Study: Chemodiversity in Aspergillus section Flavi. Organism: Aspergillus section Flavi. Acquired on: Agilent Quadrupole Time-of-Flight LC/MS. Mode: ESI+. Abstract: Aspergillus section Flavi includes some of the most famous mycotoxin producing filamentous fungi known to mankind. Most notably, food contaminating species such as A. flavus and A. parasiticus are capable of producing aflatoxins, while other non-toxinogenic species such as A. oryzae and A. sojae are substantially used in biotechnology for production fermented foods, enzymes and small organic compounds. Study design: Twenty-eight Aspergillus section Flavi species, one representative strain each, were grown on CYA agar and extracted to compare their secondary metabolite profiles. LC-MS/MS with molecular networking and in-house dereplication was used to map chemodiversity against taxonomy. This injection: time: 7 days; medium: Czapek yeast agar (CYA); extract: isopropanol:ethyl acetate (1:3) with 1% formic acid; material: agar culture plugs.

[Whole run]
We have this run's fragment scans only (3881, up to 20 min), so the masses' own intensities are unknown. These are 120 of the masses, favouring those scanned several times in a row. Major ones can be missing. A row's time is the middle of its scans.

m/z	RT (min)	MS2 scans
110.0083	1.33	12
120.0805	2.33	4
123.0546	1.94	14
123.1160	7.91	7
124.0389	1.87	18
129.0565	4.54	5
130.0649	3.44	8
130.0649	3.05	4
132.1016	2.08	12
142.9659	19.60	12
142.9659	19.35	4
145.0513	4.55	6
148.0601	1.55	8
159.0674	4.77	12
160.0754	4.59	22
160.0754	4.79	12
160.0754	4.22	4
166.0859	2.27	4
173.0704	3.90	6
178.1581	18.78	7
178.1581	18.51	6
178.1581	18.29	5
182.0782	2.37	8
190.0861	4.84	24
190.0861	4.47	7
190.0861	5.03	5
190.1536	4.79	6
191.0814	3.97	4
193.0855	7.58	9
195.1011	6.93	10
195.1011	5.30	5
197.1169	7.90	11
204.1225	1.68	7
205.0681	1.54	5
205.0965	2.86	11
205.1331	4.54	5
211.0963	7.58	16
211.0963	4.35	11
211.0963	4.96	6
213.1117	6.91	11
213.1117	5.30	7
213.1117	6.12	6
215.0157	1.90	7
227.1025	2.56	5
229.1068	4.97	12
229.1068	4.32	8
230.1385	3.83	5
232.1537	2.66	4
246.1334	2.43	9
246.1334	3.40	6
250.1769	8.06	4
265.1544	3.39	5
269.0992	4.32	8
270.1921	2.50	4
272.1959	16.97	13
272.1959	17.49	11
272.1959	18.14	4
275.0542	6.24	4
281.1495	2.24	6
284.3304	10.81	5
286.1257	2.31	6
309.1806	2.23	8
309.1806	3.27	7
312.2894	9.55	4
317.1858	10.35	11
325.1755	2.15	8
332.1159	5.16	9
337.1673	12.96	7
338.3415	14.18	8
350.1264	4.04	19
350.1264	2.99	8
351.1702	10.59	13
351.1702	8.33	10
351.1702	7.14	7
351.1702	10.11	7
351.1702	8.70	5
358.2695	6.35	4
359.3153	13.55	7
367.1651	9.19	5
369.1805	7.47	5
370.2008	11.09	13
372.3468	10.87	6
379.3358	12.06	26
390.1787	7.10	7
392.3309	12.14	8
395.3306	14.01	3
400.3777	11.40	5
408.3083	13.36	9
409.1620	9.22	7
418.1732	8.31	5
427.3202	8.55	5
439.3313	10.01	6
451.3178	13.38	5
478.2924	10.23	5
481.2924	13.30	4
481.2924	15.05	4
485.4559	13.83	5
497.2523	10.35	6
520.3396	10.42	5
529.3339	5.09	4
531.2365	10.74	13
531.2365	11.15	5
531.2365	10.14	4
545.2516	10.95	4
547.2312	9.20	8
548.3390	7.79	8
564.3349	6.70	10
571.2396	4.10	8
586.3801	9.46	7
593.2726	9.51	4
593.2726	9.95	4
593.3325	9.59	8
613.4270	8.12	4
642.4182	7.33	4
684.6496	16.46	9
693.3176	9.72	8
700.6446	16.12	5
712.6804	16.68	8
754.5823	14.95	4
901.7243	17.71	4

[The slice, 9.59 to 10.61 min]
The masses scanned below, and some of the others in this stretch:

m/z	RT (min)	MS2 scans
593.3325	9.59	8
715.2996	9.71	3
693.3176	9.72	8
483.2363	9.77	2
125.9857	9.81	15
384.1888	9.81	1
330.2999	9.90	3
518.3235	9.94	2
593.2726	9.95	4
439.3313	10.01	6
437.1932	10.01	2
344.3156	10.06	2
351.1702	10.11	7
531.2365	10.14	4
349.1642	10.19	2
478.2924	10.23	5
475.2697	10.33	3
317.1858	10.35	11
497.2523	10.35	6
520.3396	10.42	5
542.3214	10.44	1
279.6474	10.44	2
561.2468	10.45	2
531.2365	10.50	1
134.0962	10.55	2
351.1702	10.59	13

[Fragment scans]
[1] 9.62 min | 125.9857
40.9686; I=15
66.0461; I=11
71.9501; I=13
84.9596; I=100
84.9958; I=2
Likely inorganic or metal-containing ion. A better scan would help confirm this. Estimated probability 0.77.

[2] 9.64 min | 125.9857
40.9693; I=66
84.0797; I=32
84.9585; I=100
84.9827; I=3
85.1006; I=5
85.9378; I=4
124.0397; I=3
Likely inorganic or metal-containing ion. Estimated probability 0.80.

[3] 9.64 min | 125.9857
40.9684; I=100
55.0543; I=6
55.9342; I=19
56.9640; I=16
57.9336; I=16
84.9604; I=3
Likely inorganic or metal-containing ion. Estimated probability 0.80.

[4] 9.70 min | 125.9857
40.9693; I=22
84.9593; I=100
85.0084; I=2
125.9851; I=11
Likely inorganic or metal-containing ion. A better scan would help confirm this. Estimated probability 0.73.

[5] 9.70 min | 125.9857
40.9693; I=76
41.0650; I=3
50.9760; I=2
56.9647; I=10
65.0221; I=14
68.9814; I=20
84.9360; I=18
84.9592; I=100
Likely inorganic or metal-containing ion. Estimated probability 0.80.

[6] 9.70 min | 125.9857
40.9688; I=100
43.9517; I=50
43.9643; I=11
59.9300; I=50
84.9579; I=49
Likely inorganic or metal-containing ion. Estimated probability 0.80.

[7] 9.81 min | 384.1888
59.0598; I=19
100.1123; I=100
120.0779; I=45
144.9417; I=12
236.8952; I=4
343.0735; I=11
Ion C19H27N3NaO4+, likely [M+Na]+ of C19H27N3O4; structure open. Estimated probability 0.71. Likely class: Carboxylic acids and derivatives. A better scan would help confirm this.
Peak formulas, by exact mass:
- 120.0779 C6H11NNa+
- 100.1123 C6H14N+
- 59.0598 C2H7N2+

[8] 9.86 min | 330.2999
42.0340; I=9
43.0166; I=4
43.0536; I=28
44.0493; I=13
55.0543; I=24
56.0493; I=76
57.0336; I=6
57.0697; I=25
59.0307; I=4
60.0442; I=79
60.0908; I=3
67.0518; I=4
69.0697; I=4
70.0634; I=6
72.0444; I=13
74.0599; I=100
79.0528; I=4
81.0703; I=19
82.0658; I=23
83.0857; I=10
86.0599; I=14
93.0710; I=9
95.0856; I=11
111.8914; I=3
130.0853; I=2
Ion C19H40NO3+, likely [M+H]+ of C19H39NO3; structure open. Estimated probability 0.97.
Peak formulas, by exact mass:
- 95.0856 C7H11+
- 86.0599 C4H8NO+
- 83.0857 C6H11+
- 82.0658 C5H8N+
- 81.0703 C6H9+
- 74.0599 C3H8NO+
- 72.0444 C3H6NO+
- 60.0442 C2H6NO+
- 57.0697 C4H9+
- 57.0336 C3H5O+
- 56.0493 C3H6N+
- 55.0543 C4H7+
- 44.0493 C2H6N+
- 43.0536 C3H7+
- 42.0340 C2H4N+

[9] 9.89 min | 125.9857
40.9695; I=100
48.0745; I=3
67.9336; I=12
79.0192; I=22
Likely inorganic or metal-containing ion. A better scan would help confirm this. Estimated probability 0.69.

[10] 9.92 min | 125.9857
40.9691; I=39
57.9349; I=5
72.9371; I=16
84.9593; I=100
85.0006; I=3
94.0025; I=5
Likely inorganic or metal-containing ion. Estimated probability 0.80.

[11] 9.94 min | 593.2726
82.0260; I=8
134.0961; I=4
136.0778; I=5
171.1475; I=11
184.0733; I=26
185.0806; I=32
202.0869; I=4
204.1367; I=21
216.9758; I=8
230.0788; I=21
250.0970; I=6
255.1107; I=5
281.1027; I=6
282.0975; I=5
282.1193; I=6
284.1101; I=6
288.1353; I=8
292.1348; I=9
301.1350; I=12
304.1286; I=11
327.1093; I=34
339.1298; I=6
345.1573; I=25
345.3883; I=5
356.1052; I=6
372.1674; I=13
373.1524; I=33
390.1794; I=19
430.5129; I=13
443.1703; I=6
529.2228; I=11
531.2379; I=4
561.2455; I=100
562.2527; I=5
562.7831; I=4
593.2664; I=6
Best ion formula, uncertain: C33H38N4NaO5+. Estimated probability 0.51.
Peak formulas, by exact mass:
- 593.2664 C33H38N4NaO5+ (precursor)
- 561.2455 C32H34N4NaO4+ loss of CH4O
- 356.1052 C24H15NNaO+
- 339.1298 C17H20N2NaO4+
- 301.1350 C20H17N2O+
- 282.1193 C14H17N3NaO2+
- 250.0970 C15H12N3O+
- 230.0788 C11H13NNaO3+
- 202.0869 C12H12NO2+
- 134.0961 C9H12N+
- 82.0260 C2H5NNaO+

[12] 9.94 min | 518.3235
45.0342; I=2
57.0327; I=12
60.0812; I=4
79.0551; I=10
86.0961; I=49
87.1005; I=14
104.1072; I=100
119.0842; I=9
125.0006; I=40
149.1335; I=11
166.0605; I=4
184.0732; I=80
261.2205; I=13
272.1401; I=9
Lipid: LPC 18:3 (C26H48NO7P, [M+H]+).
Peak formulas, by exact mass:
- 272.1401 C13H23NO3P+
- 261.2205 C18H29O+
- 184.0732 C5H15NO4P+
- 125.0006 C2H6O4P+
- 119.0842 C9H11+
- 104.1072 C5H14NO+
- 86.0961 C5H12N+
- 79.0551 C6H7+
- 57.0327 C3H5O+

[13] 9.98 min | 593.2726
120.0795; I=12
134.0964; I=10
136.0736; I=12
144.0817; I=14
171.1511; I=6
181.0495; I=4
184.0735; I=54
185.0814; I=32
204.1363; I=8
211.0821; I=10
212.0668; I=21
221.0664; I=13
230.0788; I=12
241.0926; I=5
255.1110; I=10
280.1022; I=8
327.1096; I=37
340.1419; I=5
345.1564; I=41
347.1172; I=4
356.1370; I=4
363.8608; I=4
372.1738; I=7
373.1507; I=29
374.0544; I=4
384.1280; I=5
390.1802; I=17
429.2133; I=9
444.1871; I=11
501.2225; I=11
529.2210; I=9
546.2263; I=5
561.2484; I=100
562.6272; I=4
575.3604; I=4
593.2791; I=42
Losses from the precursor: CH4O to 561.2484. Small ions: 134.0964 C9H12N+. No formula scored well. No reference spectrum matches.

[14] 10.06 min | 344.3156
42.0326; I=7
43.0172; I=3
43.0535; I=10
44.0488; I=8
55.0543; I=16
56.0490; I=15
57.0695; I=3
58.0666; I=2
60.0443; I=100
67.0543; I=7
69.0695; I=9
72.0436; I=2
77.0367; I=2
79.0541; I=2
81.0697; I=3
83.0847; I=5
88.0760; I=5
Ion C20H42NO3+, likely [M+H]+ of C20H41NO3; structure open. Estimated probability 0.90.
Structure candidates for C20H41NO3 [M+H]+, most likely first:
- 4-(hydroxymethyl)-2-methyl-6-tetradecyl-1,3-oxazinan-5-ol, CCCCCCCCCCCCCCC1OC(C)NC(CO)C1O (0.18)
- none of these (0.82)
Peak formulas, by exact mass:
- 88.0760 C4H10NO+
- 83.0847 C6H11+
- 69.0695 C5H9+
- 67.0543 C5H7+
- 60.0443 C2H6NO+
- 56.0490 C3H6N+
- 55.0543 C4H7+
- 44.0488 C2H6N+
- 43.0535 C3H7+
- 42.0326 C2H4N+

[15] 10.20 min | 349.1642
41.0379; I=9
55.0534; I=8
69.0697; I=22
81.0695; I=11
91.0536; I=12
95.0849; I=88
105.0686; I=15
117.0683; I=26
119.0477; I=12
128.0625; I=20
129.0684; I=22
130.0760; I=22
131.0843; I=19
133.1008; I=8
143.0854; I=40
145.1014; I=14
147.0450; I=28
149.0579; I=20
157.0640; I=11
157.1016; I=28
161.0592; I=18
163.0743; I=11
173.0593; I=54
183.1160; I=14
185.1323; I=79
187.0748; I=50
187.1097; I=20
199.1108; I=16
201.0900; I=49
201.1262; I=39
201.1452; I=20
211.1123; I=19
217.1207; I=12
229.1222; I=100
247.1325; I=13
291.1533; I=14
Ion C19H25O6+, likely [M+H]+ of C19H24O6; structure open. Estimated probability 0.80.
Peak formulas, by exact mass:
- 247.1325 C15H19O3+
- 229.1222 C15H17O2+
- 217.1207 C14H17O2+
- 211.1123 C15H15O+
- 201.1262 C14H17O+
- 201.0900 C13H13O2+
- 199.1108 C14H15O+
- 187.0748 C12H11O2+
- 185.1323 C14H17+
- 183.1160 C14H15+
- 173.0593 C11H9O2+
- 163.0743 C10H11O2+
- 161.0592 C10H9O2+
- 157.1016 C12H13+
- 157.0640 C11H9O+
- 145.1014 C11H13+
- 143.0854 C11H11+
- 133.1008 C10H13+
- 131.0843 C10H11+
- 128.0625 C10H8+•
- 105.0686 C8H9+
- 95.0849 C7H11+
- 91.0536 C7H7+
- 81.0695 C6H9+
- 69.0697 C5H9+
- 55.0534 C4H7+
- 41.0379 C3H5+

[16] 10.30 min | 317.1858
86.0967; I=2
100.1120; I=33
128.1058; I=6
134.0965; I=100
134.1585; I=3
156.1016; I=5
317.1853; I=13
Best ion formula, uncertain: C18H25N2O3+. A better scan would help confirm this. Estimated probability 0.87.
Structure candidates for C18H26N2O4 [M+H-H2O]+, most likely first:
- Simplicilliumtide H, CCC(C)C(NC(C)=O)C(=O)N(C)C(Cc1ccccc1)C(=O)O (0.28)
- CC(=O)NC(CC(C)C)C(=O)N(C)C(Cc1ccccc1)C(=O)O (in silico) (0.04)
- none of these (0.68)
Peak formulas, by exact mass:
- 317.1853 C18H25N2O3+ (precursor)
- 156.1016 C8H14NO2+
- 134.0965 C9H12N+
- 128.1058 C7H14NO+
- 100.1120 C6H14N+

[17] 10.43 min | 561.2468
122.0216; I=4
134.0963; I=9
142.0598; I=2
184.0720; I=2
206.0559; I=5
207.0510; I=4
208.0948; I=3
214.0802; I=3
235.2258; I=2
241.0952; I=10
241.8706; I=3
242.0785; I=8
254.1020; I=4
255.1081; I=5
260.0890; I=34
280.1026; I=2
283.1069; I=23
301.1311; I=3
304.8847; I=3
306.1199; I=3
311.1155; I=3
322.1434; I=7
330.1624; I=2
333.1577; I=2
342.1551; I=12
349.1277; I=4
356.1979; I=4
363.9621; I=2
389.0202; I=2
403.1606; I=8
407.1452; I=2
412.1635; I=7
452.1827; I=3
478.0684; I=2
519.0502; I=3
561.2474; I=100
Small ions: 142.0598 C5H8N3O2+, 134.0963 C9H12N+. No formula scored well. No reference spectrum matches.

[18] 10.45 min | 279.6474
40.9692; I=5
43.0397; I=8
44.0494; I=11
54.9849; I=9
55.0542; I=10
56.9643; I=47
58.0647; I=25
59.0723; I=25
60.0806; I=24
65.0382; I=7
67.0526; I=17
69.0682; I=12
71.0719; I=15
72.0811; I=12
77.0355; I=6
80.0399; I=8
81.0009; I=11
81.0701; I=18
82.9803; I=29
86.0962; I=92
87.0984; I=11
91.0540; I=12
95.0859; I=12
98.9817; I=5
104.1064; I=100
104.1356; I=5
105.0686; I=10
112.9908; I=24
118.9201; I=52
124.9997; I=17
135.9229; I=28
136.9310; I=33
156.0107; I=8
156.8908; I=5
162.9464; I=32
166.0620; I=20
Small ions: 72.0811 C4H10N+, 65.0382 C5H5+, 60.0806 C3H10N+, 58.0647 C3H8N+, 55.0542 C4H7+, 44.0494 C2H6N+. No formula scored well. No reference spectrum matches.

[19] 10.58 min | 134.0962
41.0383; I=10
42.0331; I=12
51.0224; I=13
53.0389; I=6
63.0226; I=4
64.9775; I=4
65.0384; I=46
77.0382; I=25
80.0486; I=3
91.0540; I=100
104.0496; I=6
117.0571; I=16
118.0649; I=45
Ion formula C9H12N+; adduct and structure open. Estimated probability 1.00.
Peak formulas, by exact mass:
- 118.0649 C8H8N+ loss of CH4
- 104.0496 C7H6N+ loss of C2H6
- 91.0540 C7H7+ loss of C2H5N
- 77.0382 C6H5+ loss of C3H7N
- 65.0384 C5H5+ loss of C4H7N
- 53.0389 C4H5+ loss of C5H7N
- 51.0224 C4H3+ loss of C5H9N
- 42.0331 C2H4N+ loss of C7H8
- 41.0383 C3H5+ loss of C6H7N

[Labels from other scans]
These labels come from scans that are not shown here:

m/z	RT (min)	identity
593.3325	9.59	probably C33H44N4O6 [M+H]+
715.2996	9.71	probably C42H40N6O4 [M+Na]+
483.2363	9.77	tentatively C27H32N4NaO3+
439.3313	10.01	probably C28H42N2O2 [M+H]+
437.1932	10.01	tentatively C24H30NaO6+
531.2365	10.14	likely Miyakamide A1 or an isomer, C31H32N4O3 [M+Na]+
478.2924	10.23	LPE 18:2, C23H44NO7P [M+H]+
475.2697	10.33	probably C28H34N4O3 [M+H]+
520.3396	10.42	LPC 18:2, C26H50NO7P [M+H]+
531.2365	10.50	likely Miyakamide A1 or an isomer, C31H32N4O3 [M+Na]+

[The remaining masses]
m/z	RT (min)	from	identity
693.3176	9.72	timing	probably [M+H]+ of the molecule that gives 715.2996 (C42H40N6O4)
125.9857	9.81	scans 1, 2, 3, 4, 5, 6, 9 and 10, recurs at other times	probably an inorganic or metal-containing ion (perhaps background, or a peak's tail)
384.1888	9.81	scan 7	probably C19H27N3O4 [M+Na]+
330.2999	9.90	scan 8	probably C19H39NO3 [M+H]+
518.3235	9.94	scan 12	LPC 18:3, C26H48NO7P [M+H]+
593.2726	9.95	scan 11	tentatively C33H38N4NaO5+
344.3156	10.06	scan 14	probably C20H41NO3 [M+H]+
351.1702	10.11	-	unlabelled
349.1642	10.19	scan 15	probably C19H24O6 [M+H]+
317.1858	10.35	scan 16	tentatively C18H25N2O3+
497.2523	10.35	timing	probably [M+Na]+ of the molecule that gives 475.2697 (C28H34N4O3)
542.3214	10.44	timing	probably [M+Na]+ of the molecule that gives 520.3396 (LPC 18:2)
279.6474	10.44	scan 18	unlabelled
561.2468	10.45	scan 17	unlabelled
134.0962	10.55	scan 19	C9H12N+
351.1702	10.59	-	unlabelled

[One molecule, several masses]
- At 9.71 min, 2 masses probably come from one molecule, C42H40N6O4: 715.2996 [M+Na]+ and 693.3176 [M+H]+.
- At 10.33 min, 2 masses probably come from one molecule, C28H34N4O3: 475.2697 [M+H]+ and 497.2523 [M+Na]+.
- At 10.42 min, 2 masses probably come from one molecule, LPC 18:2 (C26H50NO7P): 520.3396 [M+H]+ and 542.3214 [M+Na]+.